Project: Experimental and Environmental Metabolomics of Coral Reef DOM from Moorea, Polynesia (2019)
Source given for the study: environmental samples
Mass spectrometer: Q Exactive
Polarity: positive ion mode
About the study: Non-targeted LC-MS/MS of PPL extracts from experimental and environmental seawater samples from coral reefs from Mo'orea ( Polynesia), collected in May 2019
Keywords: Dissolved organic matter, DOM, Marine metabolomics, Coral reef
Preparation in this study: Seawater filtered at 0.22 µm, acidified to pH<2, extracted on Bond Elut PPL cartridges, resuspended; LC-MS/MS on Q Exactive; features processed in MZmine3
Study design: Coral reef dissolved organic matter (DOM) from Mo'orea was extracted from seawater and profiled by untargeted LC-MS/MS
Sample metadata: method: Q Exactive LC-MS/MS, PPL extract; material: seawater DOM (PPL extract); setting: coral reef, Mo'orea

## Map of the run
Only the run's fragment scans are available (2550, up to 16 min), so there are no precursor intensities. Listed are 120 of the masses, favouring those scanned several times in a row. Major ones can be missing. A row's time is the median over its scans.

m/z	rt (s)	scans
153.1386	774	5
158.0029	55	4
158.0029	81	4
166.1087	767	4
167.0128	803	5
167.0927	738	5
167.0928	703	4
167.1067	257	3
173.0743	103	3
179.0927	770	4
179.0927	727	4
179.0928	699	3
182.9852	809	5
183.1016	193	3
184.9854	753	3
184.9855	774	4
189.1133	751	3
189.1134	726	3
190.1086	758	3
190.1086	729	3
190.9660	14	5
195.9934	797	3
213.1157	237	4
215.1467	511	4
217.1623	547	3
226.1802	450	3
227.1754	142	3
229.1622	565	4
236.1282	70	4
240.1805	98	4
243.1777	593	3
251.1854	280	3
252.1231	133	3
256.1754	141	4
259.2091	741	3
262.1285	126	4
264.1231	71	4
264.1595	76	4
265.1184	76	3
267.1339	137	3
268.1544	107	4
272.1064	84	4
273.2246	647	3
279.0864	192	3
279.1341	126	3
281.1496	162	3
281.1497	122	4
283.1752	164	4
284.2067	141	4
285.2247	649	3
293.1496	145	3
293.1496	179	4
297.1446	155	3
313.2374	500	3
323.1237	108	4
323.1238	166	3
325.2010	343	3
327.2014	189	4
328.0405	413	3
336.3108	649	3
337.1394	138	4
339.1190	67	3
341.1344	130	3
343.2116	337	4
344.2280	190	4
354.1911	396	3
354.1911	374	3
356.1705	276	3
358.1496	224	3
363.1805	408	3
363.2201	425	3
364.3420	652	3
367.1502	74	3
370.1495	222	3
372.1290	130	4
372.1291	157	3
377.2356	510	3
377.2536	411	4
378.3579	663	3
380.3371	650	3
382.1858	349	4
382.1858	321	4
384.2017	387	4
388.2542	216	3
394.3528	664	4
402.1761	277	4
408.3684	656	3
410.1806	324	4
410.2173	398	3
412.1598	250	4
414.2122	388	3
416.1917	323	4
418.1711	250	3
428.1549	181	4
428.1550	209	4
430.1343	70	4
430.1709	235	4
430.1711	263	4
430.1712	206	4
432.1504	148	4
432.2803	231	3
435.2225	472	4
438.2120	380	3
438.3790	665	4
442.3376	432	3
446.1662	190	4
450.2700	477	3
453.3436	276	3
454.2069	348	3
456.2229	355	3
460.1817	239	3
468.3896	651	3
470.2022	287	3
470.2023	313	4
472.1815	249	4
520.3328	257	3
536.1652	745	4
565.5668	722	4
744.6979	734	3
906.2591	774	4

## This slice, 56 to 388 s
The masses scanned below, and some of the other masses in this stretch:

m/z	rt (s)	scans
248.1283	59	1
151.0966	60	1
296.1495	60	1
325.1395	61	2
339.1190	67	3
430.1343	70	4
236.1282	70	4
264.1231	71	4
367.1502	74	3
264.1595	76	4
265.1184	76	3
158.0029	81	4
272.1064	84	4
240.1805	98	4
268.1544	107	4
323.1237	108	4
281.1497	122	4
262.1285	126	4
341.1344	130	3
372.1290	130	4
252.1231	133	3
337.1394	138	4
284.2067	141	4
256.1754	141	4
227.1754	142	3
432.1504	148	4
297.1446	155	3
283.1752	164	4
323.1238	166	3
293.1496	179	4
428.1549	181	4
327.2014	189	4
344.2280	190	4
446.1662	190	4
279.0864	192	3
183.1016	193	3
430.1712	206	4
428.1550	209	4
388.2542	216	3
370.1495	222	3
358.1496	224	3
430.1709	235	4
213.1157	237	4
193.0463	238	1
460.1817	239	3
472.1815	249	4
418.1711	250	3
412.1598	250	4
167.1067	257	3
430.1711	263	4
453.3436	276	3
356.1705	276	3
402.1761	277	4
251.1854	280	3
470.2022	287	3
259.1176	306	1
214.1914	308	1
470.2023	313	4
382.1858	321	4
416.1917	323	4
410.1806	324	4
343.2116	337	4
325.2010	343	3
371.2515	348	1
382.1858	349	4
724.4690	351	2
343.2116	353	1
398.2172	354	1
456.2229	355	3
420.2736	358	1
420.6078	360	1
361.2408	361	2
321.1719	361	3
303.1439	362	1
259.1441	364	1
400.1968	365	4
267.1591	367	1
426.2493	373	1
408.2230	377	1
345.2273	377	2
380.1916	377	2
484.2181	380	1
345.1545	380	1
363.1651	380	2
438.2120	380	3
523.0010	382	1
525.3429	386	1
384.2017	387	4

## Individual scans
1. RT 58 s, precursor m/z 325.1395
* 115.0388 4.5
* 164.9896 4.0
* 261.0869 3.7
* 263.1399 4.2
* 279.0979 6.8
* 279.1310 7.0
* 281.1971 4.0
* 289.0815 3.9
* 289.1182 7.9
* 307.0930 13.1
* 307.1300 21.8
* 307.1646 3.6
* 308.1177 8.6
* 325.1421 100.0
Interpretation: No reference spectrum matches. No formula scored well. Precursor loses H2O to 307.1300, 2 H2O to 289.1182, C2H6O to 279.0979. Fragments with one fitting formula: 115.0388 C5H7O3+.

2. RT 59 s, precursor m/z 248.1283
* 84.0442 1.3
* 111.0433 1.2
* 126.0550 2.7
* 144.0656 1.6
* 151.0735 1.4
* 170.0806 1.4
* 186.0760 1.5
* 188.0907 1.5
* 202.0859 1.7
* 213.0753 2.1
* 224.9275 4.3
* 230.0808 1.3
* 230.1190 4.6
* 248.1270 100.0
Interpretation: Best ion formula, uncertain: C14H18NO3+.
Peak assignments:
  84.0442: C4H6NO+ loss of C10H12O2
  111.0433: C6H7O2+ loss of C8H11NO
  126.0550: C6H8NO2+ loss of C8H10O
  144.0656: C6H10NO3+ loss of C8H8
  170.0806: C8H12NO3+ loss of C6H6
  202.0859: C12H12NO2+ loss of C2H6O
  248.1270: C14H18NO3+ (precursor)

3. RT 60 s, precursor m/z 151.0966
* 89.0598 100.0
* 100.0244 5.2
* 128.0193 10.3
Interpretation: Likely Triethylene glycol, OCCOCCOCCO (C6H14O4, [M+H]+). Likely class: Organooxygen compounds.
Candidates for C6H14O4 [M+H]+, with the chance of each:
  Triethylene glycol, OCCOCCOCCO (0.80)
  something else (0.20)
Peak assignments:
  89.0598: C4H9O2+ (*CCOCCO)

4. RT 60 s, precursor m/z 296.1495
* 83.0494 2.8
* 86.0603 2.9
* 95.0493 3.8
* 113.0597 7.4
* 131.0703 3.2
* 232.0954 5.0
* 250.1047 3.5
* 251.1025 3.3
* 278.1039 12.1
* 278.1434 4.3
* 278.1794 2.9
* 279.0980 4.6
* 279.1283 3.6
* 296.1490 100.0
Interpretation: Composition C15H22NO5+; not identified further. Another ion of the same compound would help confirm this.
Peak assignments:
  83.0494: C5H7O+
  86.0603: C4H8NO+
  95.0493: C6H7O+
  113.0597: C6H9O2+ loss of C9H13NO3
  131.0703: C6H11O3+ loss of C9H11NO2
  296.1490: C15H22NO5+ (precursor)

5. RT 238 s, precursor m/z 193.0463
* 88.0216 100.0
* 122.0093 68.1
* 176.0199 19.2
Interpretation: Likely (3-amino-3-oxopropyl) N,N-dimethylcarbamodithioate, CN(C)C(=S)SCCC(N)=O (C6H12N2OS2, [M+H]+). Likely class: Carboxylic acids and derivatives.
Candidates for C6H12N2OS2 [M+H]+, with the chance of each:
  (3-amino-3-oxopropyl) N,N-dimethylcarbamodithioate, CN(C)C(=S)SCCC(N)=O (0.72)
  something else (0.28)
Peak assignments:
  88.0216: C3H6NS+ loss of C3H7NOS
  122.0093: C3H8NS2+ loss of C3H5NO
  176.0199: C6H10NOS2+ loss of NH3

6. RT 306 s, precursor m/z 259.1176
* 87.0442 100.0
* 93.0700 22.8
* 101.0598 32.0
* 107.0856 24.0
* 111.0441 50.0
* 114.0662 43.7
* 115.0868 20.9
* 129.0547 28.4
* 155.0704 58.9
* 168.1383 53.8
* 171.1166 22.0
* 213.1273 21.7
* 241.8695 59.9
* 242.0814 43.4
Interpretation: Ion C12H19O6+, likely [M+H]+ of C12H18O6; structure open.
Candidates for C12H18O6 [M+H]+, with the chance of each:
  CC(=O)C1(C)CC2(O)OC(C)(C(C)=O)OC2(C)O1 (0.15)
  something else (0.85)
Peak assignments:
  87.0442: C4H7O2+ loss of C8H12O4
  93.0700: C7H9+ loss of C5H10O6
  101.0598: C5H9O2+ loss of C7H10O4
  107.0856: C8H11+ loss of C4H8O6
  111.0441: C6H7O2+ loss of C6H12O4
  129.0547: C6H9O3+ loss of C6H10O3
  155.0704: C8H11O3+ loss of C4H8O3

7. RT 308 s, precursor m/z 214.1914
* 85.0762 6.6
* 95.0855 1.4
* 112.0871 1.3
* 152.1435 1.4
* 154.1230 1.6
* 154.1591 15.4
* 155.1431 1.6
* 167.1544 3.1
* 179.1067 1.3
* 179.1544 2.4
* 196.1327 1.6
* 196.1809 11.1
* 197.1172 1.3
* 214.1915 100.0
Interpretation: Ion C11H24N3O+, likely [M+H]+ of C11H23N3O; structure open.
Peak assignments:
  85.0762: C4H9N2+ loss of C7H15NO
  95.0855: C7H11+ loss of C4H13N3O
  112.0871: C5H10N3+ loss of C6H14O
  152.1435: C10H18N+ loss of CH6N2O
  154.1230: C9H16NO+ loss of C2H8N2
  154.1591: C10H20N+ loss of CH4N2O
  155.1431: C10H19O+ loss of CH5N3
  167.1544: C10H19N2+ loss of CH5NO
  179.1544: C11H19N2+ loss of H2O + NH3
  196.1809: C11H22N3+ loss of H2O
  214.1915: C11H24N3O+ (precursor)

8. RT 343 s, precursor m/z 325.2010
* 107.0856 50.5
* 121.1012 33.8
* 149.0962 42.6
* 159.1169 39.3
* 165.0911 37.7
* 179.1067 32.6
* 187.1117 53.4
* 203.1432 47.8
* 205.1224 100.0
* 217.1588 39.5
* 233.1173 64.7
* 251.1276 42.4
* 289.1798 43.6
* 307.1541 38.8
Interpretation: Ion C18H29O5+, likely [M+H]+ of C18H28O5; structure open.
Peak assignments:
  107.0856: C8H11+
  121.1012: C9H13+
  149.0962: C10H13O+ loss of C8H16O4
  159.1169: C12H15+ loss of C6H14O5
  165.0911: C10H13O2+ loss of C8H16O3
  179.1067: C11H15O2+ loss of C7H14O3
  203.1432: C14H19O+ loss of C4H10O4
  205.1224: C13H17O2+ loss of C5H12O3
  217.1588: C15H21O+ loss of C3H8O4
  251.1276: C14H19O4+ loss of C4H10O
  289.1798: C18H25O3+ loss of 2 H2O

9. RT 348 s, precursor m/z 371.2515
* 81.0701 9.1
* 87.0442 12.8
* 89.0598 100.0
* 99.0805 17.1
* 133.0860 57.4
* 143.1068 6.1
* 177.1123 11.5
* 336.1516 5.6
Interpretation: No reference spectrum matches. No formula scored well. Fragments with one fitting formula: 143.1068 C8H15O2+, 133.0860 C6H13O3+, 99.0805 C6H11O+, 89.0598 C4H9O2+, 87.0442 C4H7O2+, 81.0701 C6H9+.

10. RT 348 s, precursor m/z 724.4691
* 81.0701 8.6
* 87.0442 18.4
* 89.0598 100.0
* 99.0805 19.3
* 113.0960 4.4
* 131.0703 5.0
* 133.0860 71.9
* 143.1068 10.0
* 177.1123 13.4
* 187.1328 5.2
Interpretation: Ion C32H70NO16+, likely [M+NH4]+ of C32H66O16; structure open. Likely class: Organooxygen compounds.
Peak assignments:
  81.0701: C6H9+
  87.0442: C4H7O2+
  89.0598: C4H9O2+
  99.0805: C6H11O+
  113.0960: C7H13O+
  131.0703: C6H11O3+
  133.0860: C6H13O3+
  143.1068: C8H15O2+
  177.1123: C8H17O4+
  187.1328: C10H19O3+

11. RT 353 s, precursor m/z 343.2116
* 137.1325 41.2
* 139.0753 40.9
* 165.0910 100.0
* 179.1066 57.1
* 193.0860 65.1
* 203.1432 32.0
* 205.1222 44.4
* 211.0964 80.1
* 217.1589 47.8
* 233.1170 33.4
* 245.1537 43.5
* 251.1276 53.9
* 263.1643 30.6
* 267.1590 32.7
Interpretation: Ion C18H31O6+, likely [M+H]+ of C18H30O6; structure open.
Peak assignments:
  137.1325: C10H17+
  139.0753: C8H11O2+
  165.0910: C10H13O2+ loss of C8H18O4
  179.1066: C11H15O2+ loss of C7H16O4
  211.0964: C11H15O4+ loss of C7H16O2
  217.1589: C15H21O+
  245.1537: C16H21O2+
  263.1643: C16H23O3+
  267.1590: C15H23O4+ loss of C3H8O2

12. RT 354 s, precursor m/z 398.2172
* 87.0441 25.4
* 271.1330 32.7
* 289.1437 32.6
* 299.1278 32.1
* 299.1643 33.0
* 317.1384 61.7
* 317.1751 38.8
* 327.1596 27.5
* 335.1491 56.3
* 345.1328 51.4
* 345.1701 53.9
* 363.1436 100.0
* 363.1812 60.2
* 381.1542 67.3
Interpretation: Ion C20H32NO7+, likely [M+NH4]+ of C20H28O7; structure open.
Peak assignments:
  87.0441: C4H7O2+
  271.1330: C17H19O3+
  289.1437: C17H21O4+
  299.1278: C18H19O4+
  299.1643: C19H23O3+
  317.1384: C18H21O5+
  317.1751: C19H25O4+
  327.1596: C20H23O4+
  335.1491: C18H23O6+
  345.1701: C20H25O5+ loss of 2 H2O + NH3
  363.1812: C20H27O6+ loss of H2O + NH3

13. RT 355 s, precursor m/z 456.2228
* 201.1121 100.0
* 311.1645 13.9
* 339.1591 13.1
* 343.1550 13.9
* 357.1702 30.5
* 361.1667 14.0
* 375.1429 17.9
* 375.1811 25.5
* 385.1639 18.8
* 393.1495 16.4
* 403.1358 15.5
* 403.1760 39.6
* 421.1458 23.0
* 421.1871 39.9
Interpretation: Ion C22H34NO9+, likely [M+NH4]+ of C22H30O9; structure open.
Peak assignments:
  201.1121: C10H17O4+
  311.1645: C20H23O3+
  339.1591: C21H23O4+
  343.1550: C20H23O5+
  357.1702: C21H25O5+
  375.1429: C20H23O7+
  375.1811: C21H27O6+
  385.1639: C22H25O6+
  403.1760: C22H27O7+ loss of 2 H2O + NH3
  421.1871: C22H29O8+ loss of H2O + NH3

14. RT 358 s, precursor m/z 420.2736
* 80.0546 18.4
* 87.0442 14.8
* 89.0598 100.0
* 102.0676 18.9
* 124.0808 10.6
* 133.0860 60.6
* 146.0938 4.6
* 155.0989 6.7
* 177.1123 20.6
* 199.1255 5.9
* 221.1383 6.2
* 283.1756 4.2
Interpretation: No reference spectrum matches. Tentative formulas, best first: C24H38NO5+ 0.22. Fragments with one fitting formula: 133.0860 C6H13O3+, 89.0598 C4H9O2+, 87.0442 C4H7O2+.

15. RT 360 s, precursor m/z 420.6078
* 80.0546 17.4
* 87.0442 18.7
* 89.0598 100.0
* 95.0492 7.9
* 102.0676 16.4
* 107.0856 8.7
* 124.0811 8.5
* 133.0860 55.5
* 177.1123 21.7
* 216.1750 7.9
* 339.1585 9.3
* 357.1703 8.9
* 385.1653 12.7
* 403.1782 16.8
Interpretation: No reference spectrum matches. No formula scored well. Fragments with one fitting formula: 133.0860 C6H13O3+, 107.0856 C8H11+, 95.0492 C6H7O+, 89.0598 C4H9O2+, 87.0442 C4H7O2+.

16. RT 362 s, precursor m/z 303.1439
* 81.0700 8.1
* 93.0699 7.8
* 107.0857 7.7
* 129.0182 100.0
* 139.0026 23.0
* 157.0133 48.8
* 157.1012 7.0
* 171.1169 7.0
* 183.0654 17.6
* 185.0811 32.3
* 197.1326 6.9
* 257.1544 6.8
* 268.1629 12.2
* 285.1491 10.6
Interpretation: Ion C14H23O7+, likely [M+H]+ of C14H22O7; structure open. Likely class: Carboxylic acids and derivatives.
Peak assignments:
  81.0700: C6H9+
  93.0699: C7H9+
  107.0857: C8H11+ loss of C6H12O7
  129.0182: C5H5O4+ loss of C9H18O3
  157.0133: C6H5O5+ loss of C8H18O2
  157.1012: C12H13+
  171.1169: C13H15+
  183.0654: C9H11O4+ loss of C5H12O3
  185.0811: C9H13O4+ loss of C5H10O3

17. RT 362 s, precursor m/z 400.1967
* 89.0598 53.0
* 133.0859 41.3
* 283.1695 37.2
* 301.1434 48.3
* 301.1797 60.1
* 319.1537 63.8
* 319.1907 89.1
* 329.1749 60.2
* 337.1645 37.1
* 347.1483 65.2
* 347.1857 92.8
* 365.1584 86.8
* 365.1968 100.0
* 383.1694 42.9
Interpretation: Ion C19H30NO8+, likely [M+NH4]+ of C19H26O8; structure open.
Peak assignments:
  89.0598: C4H9O2+
  133.0859: C6H13O3+
  301.1434: C18H21O4+
  319.1537: C18H23O5+
  337.1645: C18H25O6+ loss of CH5NO2
  347.1483: C19H23O6+ loss of 2 H2O + NH3
  383.1694: C19H27O8+ loss of NH3

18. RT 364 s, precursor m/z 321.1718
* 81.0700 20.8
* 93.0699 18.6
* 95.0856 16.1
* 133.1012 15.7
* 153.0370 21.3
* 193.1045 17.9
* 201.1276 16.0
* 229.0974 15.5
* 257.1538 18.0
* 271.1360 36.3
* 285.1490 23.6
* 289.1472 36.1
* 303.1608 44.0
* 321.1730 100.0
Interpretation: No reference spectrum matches. No formula scored well. Precursor loses H2O to 303.1608. Fragments with one fitting formula: 133.1012 C10H13+, 95.0856 C7H11+, 93.0699 C7H9+, 81.0700 C6H9+.

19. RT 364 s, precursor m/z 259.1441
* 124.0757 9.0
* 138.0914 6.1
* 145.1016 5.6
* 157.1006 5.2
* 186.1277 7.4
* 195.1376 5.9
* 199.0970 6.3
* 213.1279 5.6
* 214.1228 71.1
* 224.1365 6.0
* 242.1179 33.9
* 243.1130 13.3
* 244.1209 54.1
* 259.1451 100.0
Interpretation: Ion C15H19N2O2+, likely [M+H]+ of C15H18N2O2; structure open.
Peak assignments:
  124.0757: C7H10NO+ loss of C8H9NO
  138.0914: C8H12NO+ loss of C7H7NO
  145.1016: C11H13+ loss of C4H6N2O2
  157.1006: C12H13+ loss of C3H6N2O2
  186.1277: C13H16N+ loss of C2H3NO2
  214.1228: C14H16NO+ loss of CH3NO
  242.1179: C15H16NO2+ loss of NH3
  243.1130: C14H15N2O2+ loss of CH4
  244.1209: C14H16N2O2+•
  259.1451: C15H19N2O2+ (precursor)

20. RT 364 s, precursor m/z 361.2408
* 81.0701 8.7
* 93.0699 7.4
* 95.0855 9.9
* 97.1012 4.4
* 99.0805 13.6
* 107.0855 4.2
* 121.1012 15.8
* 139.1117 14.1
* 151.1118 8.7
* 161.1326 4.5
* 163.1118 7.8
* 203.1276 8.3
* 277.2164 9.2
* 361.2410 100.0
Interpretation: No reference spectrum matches. Tentative formulas, best first: C19H37O4S+ 0.56. The first would be C19H36O4S as [M+H]+. If C19H37O4S+: fragments: 277.2164 C18H29O2+, 203.1276 C10H19O4+, 163.1118 C11H15O+, 161.1326 C12H17+, 151.1118 C10H15O+, 139.1117 C9H15O+, 121.1012 C9H13+, 107.0855 C8H11+, 99.0805 C6H11O+, 97.1012 C7H13+, 95.0855 C7H11+, 93.0699 C7H9+, 81.0701 C6H9+.

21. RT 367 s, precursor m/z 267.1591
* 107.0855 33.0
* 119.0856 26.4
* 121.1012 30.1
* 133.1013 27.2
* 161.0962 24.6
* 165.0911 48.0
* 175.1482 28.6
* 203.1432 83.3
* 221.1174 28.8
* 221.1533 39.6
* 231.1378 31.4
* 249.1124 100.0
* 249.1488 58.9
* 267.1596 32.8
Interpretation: Composition C15H23O4+; not identified further.
Peak assignments:
  107.0855: C8H11+ loss of C7H12O4
  119.0856: C9H11+ loss of C6H12O4
  121.1012: C9H13+ loss of C6H10O4
  133.1013: C10H13+ loss of C5H10O4
  161.0962: C11H13O+ loss of C4H10O3
  165.0911: C10H13O2+ loss of C5H10O2
  175.1482: C13H19+ loss of C2H4O4
  203.1432: C14H19O+ loss of CH2O2 + H2O
  221.1174: C13H17O3+ loss of C2H6O
  221.1533: C14H21O2+ loss of CH2O2
  231.1378: C15H19O2+ loss of 2 H2O
  249.1488: C15H21O3+ loss of H2O
  267.1596: C15H23O4+ (precursor)

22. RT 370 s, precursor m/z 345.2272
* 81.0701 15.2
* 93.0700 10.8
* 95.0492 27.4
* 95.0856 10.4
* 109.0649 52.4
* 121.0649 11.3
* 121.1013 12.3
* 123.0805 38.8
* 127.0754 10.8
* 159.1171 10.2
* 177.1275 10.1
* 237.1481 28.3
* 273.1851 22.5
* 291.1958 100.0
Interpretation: [M+H]+ of C18H32O6; a weak lead is delta14-9-PhytoF, CCC(O)C=CC(O)C1CC(O)C(CCCCCCCC(=O)O)O1 or something close to it.
Candidates for C18H32O6 [M+H]+, with the chance of each:
  delta14-9-PhytoF, CCC(O)C=CC(O)C1CC(O)C(CCCCCCCC(=O)O)O1 (0.08)
  FA 18:2+4O, CCC(O)C1CC(O)C(C=CC(O)CCCCCCCC(=O)O)O1 (0.05)
  delta14-10-PhytoF, CCC(O)C=CC1OC(C(O)CCCCCCCC(=O)O)CC1O (0.04)
  something else (0.83)
Peak assignments:
  81.0701: C6H9+
  93.0700: C7H9+
  95.0492: C6H7O+
  95.0856: C7H11+
  109.0649: C7H9O+
  121.0649: C8H9O+
  121.1013: C9H13+
  123.0805: C8H11O+
  127.0754: C7H11O2+
  159.1171: C12H15+
  177.1275: C12H17O+
  273.1851: C18H25O2+
  291.1958: C18H27O3+ loss of 3 H2O

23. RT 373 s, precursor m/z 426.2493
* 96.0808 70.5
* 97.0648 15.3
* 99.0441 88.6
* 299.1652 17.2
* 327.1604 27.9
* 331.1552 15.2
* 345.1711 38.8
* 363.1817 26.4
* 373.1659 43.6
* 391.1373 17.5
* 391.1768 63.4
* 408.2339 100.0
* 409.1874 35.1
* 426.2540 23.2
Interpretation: Best ion formula, uncertain: C22H36NO7+. A better scan would help confirm this.

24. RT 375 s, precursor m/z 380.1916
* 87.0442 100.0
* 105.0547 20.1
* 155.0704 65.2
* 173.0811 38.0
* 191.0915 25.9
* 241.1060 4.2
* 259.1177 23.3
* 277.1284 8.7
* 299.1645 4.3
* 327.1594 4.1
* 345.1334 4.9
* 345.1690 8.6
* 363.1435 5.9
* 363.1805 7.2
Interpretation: Likely CC(O)CC(=O)OC(C)CC(=O)OC(C)CC(=O)OC(C)CC(=O)O (C16H26O9, [M+NH4]+). Likely class: Carboxylic acids and derivatives.
Candidates for C16H26O9 [M+NH4]+, with the chance of each:
  CC(O)CC(=O)OC(C)CC(=O)OC(C)CC(=O)OC(C)CC(=O)O (0.71)
  something else (0.29)
Peak assignments:
  87.0442: C4H7O2+
  105.0547: C4H9O3+
  155.0704: C8H11O3+
  173.0811: C8H13O4+
  191.0915: C8H15O5+ loss of C8H15NO4
  259.1177: C12H19O6+ loss of C4H11NO3
  277.1284: C12H21O7+ loss of C4H9NO2

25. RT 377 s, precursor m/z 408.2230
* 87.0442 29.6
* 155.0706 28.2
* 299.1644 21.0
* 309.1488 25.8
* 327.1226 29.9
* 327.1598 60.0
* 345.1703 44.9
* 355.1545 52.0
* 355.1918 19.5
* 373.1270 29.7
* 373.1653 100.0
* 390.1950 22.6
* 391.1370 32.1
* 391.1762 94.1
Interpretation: Composition C18H34NO9+; not identified further. A better scan would help confirm this. Much of the strong signal is not assigned to this ion.

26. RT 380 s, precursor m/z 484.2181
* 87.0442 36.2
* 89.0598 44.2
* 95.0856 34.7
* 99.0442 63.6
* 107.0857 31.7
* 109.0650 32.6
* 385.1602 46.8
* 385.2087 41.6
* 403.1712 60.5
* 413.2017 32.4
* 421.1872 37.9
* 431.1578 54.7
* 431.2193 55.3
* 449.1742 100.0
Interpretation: Composition C23H34NO10+; not identified further.
Peak assignments:
  87.0442: C4H7O2+
  89.0598: C4H9O2+
  95.0856: C7H11+
  99.0442: C5H7O2+
  107.0857: C8H11+
  109.0650: C7H9O+
  385.2087: C19H31NO7+•

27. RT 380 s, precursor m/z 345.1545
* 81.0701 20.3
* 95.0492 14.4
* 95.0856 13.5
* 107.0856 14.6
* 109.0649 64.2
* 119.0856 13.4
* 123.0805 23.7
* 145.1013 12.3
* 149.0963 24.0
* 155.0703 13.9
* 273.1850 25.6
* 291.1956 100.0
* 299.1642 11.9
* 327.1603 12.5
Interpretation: Ion C16H25O8+, likely [M+H]+ of C16H24O8; structure open. A better scan would help confirm this.
Peak assignments:
  81.0701: C6H9+
  95.0492: C6H7O+
  95.0856: C7H11+
  107.0856: C8H11+
  109.0649: C7H9O+
  119.0856: C9H11+
  123.0805: C8H11O+
  145.1013: C11H13+
  149.0963: C10H13O+ loss of C6H12O7
  155.0703: C8H11O3+ loss of C8H14O5

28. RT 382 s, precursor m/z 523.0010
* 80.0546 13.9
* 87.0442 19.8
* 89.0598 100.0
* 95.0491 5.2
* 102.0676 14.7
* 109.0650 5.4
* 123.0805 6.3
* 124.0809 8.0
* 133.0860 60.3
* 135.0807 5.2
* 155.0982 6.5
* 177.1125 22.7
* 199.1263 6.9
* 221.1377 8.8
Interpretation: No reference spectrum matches. No formula scored well. Fragments with one fitting formula: 135.0807 C9H11O+, 133.0860 C6H13O3+, 123.0805 C8H11O+, 109.0650 C7H9O+, 95.0491 C6H7O+, 89.0598 C4H9O2+, 87.0442 C4H7O2+.

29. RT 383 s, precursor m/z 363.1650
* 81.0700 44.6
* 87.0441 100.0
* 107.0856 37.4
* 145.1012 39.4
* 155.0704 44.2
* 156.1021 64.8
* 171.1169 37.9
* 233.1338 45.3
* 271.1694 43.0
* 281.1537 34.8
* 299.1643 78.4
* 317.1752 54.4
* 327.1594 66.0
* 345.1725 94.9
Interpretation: Comes out with scan 24, and together they fit one molecule, C16H26O9, as [M+NH4]+ there and [M+H]+ here. [M+H]+ of C16H26O9; a weak lead is CC(O)CC(=O)OC(C)CC(=O)OC(C)CC(=O)OC(C)CC(=O)O or something close to it.
Candidates for C16H26O9 [M+H]+, with the chance of each:
  CC(O)CC(=O)OC(C)CC(=O)OC(C)CC(=O)OC(C)CC(=O)O (0.35)
  something else (0.65)
Peak assignments:
  81.0700: C6H9+
  87.0441: C4H7O2+
  107.0856: C8H11+
  145.1012: C11H13+
  155.0704: C8H11O3+
  171.1169: C13H15+

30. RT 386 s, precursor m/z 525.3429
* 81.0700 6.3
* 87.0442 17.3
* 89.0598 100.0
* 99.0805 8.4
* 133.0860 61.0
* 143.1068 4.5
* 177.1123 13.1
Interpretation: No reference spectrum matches. Tentative formulas, best first: C29H49O8+ 0.58. If C29H49O8+: assigned ions: 143.1068 C8H15O2+, 99.0805 C6H11O+, 87.0442 C4H7O2+, 81.0700 C6H9+.

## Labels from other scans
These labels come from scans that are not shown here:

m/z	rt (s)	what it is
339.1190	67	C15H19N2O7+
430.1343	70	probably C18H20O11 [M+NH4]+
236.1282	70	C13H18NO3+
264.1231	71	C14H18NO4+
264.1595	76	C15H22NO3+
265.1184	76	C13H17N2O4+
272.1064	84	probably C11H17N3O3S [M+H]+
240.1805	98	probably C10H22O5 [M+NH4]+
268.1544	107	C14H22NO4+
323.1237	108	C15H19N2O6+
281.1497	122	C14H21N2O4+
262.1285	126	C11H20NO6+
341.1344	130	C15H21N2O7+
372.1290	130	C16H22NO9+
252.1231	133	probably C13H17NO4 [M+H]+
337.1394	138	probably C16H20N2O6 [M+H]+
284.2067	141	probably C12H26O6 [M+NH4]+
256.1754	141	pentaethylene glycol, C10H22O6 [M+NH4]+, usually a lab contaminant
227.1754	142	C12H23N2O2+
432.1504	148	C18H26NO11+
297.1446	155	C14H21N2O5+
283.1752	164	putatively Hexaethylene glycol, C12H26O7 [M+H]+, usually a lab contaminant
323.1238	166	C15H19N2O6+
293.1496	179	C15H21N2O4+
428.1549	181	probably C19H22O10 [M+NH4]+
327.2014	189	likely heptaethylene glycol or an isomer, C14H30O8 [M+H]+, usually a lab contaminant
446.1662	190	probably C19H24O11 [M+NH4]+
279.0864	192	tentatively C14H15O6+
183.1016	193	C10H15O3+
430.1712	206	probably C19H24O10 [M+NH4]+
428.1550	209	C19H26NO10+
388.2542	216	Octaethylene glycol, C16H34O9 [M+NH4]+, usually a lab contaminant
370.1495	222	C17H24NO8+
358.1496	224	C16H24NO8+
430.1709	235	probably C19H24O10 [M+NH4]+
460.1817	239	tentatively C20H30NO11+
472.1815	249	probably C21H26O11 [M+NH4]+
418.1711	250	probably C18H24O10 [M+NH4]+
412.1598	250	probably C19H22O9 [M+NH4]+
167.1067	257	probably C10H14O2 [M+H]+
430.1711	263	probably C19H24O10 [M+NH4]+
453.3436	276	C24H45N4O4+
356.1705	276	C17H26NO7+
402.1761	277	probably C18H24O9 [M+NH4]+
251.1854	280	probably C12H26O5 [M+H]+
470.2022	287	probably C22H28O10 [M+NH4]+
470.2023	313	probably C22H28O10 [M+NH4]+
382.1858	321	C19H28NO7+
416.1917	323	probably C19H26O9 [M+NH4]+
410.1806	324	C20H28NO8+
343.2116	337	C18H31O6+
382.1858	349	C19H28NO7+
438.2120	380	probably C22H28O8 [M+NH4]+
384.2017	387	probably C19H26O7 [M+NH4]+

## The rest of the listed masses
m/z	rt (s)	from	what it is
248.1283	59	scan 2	tentatively C14H18NO3+
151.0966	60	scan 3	likely Triethylene glycol, C6H14O4 [M+H]+, usually a lab contaminant
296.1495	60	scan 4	probably C15H22NO5+
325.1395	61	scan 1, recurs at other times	not assigned (perhaps background, or a peak's tail)
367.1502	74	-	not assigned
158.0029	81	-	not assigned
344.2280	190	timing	probably [M+NH4]+ of the molecule that gives 327.2014 (likely heptaethylene glycol or an isomer), usually a lab contaminant
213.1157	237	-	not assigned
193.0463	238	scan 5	likely (3-amino-3-oxopropyl) N,N-dimethylcarbamodithioate, C6H12N2OS2 [M+H]+, usually a lab contaminant
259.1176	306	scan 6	probably C12H18O6 [M+H]+
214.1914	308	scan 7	probably C11H23N3O [M+H]+
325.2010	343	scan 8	probably C18H28O5 [M+H]+
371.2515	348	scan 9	not assigned
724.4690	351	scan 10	probably C32H66O16 [M+NH4]+, in a PEG-type series, so probably a contaminant
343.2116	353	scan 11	probably C18H30O6 [M+H]+
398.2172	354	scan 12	probably C20H28O7 [M+NH4]+
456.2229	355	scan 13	probably C22H30O9 [M+NH4]+
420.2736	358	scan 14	not assigned
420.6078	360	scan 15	not assigned
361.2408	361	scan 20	not assigned
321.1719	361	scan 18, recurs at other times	not assigned (perhaps background, or a peak's tail)
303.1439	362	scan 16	probably C14H22O7 [M+H]+
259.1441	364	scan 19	probably C15H18N2O2 [M+H]+
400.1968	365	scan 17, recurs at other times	probably C19H26O8 [M+NH4]+ (perhaps background, or a peak's tail)
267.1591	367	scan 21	C15H23O4+
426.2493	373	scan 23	tentatively C22H36NO7+
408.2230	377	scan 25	probably C18H34NO9+ (the spectrum may be mixed)
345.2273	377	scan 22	tentatively delta14-9-PhytoF or an isomer, C18H32O6 [M+H]+
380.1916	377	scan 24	likely CC(O)CC(=O)OC(C)CC(=O)OC(C)CC(=O)OC(C)CC(=O)O, C16H26O9 [M+NH4]+
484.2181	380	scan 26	C23H34NO10+
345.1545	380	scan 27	probably C16H24O8 [M+H]+
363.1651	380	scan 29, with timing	probably [M+H]+ of the molecule that gives 380.1916 (C16H26O9)
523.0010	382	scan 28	not assigned
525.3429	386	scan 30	not assigned

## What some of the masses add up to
- At 189 s, 2 masses probably come from one molecule, likely heptaethylene glycol or an isomer (C14H30O8), usually a lab contaminant: 327.2014 [M+H]+ and 344.2280 [M+NH4]+.
- At 377 s, 2 masses probably come from one molecule, likely CC(O)CC(=O)OC(C)CC(=O)OC(C)CC(=O)OC(C)CC(=O)O (C16H26O9): 380.1916 [M+NH4]+ and 363.1651 [M+H]+.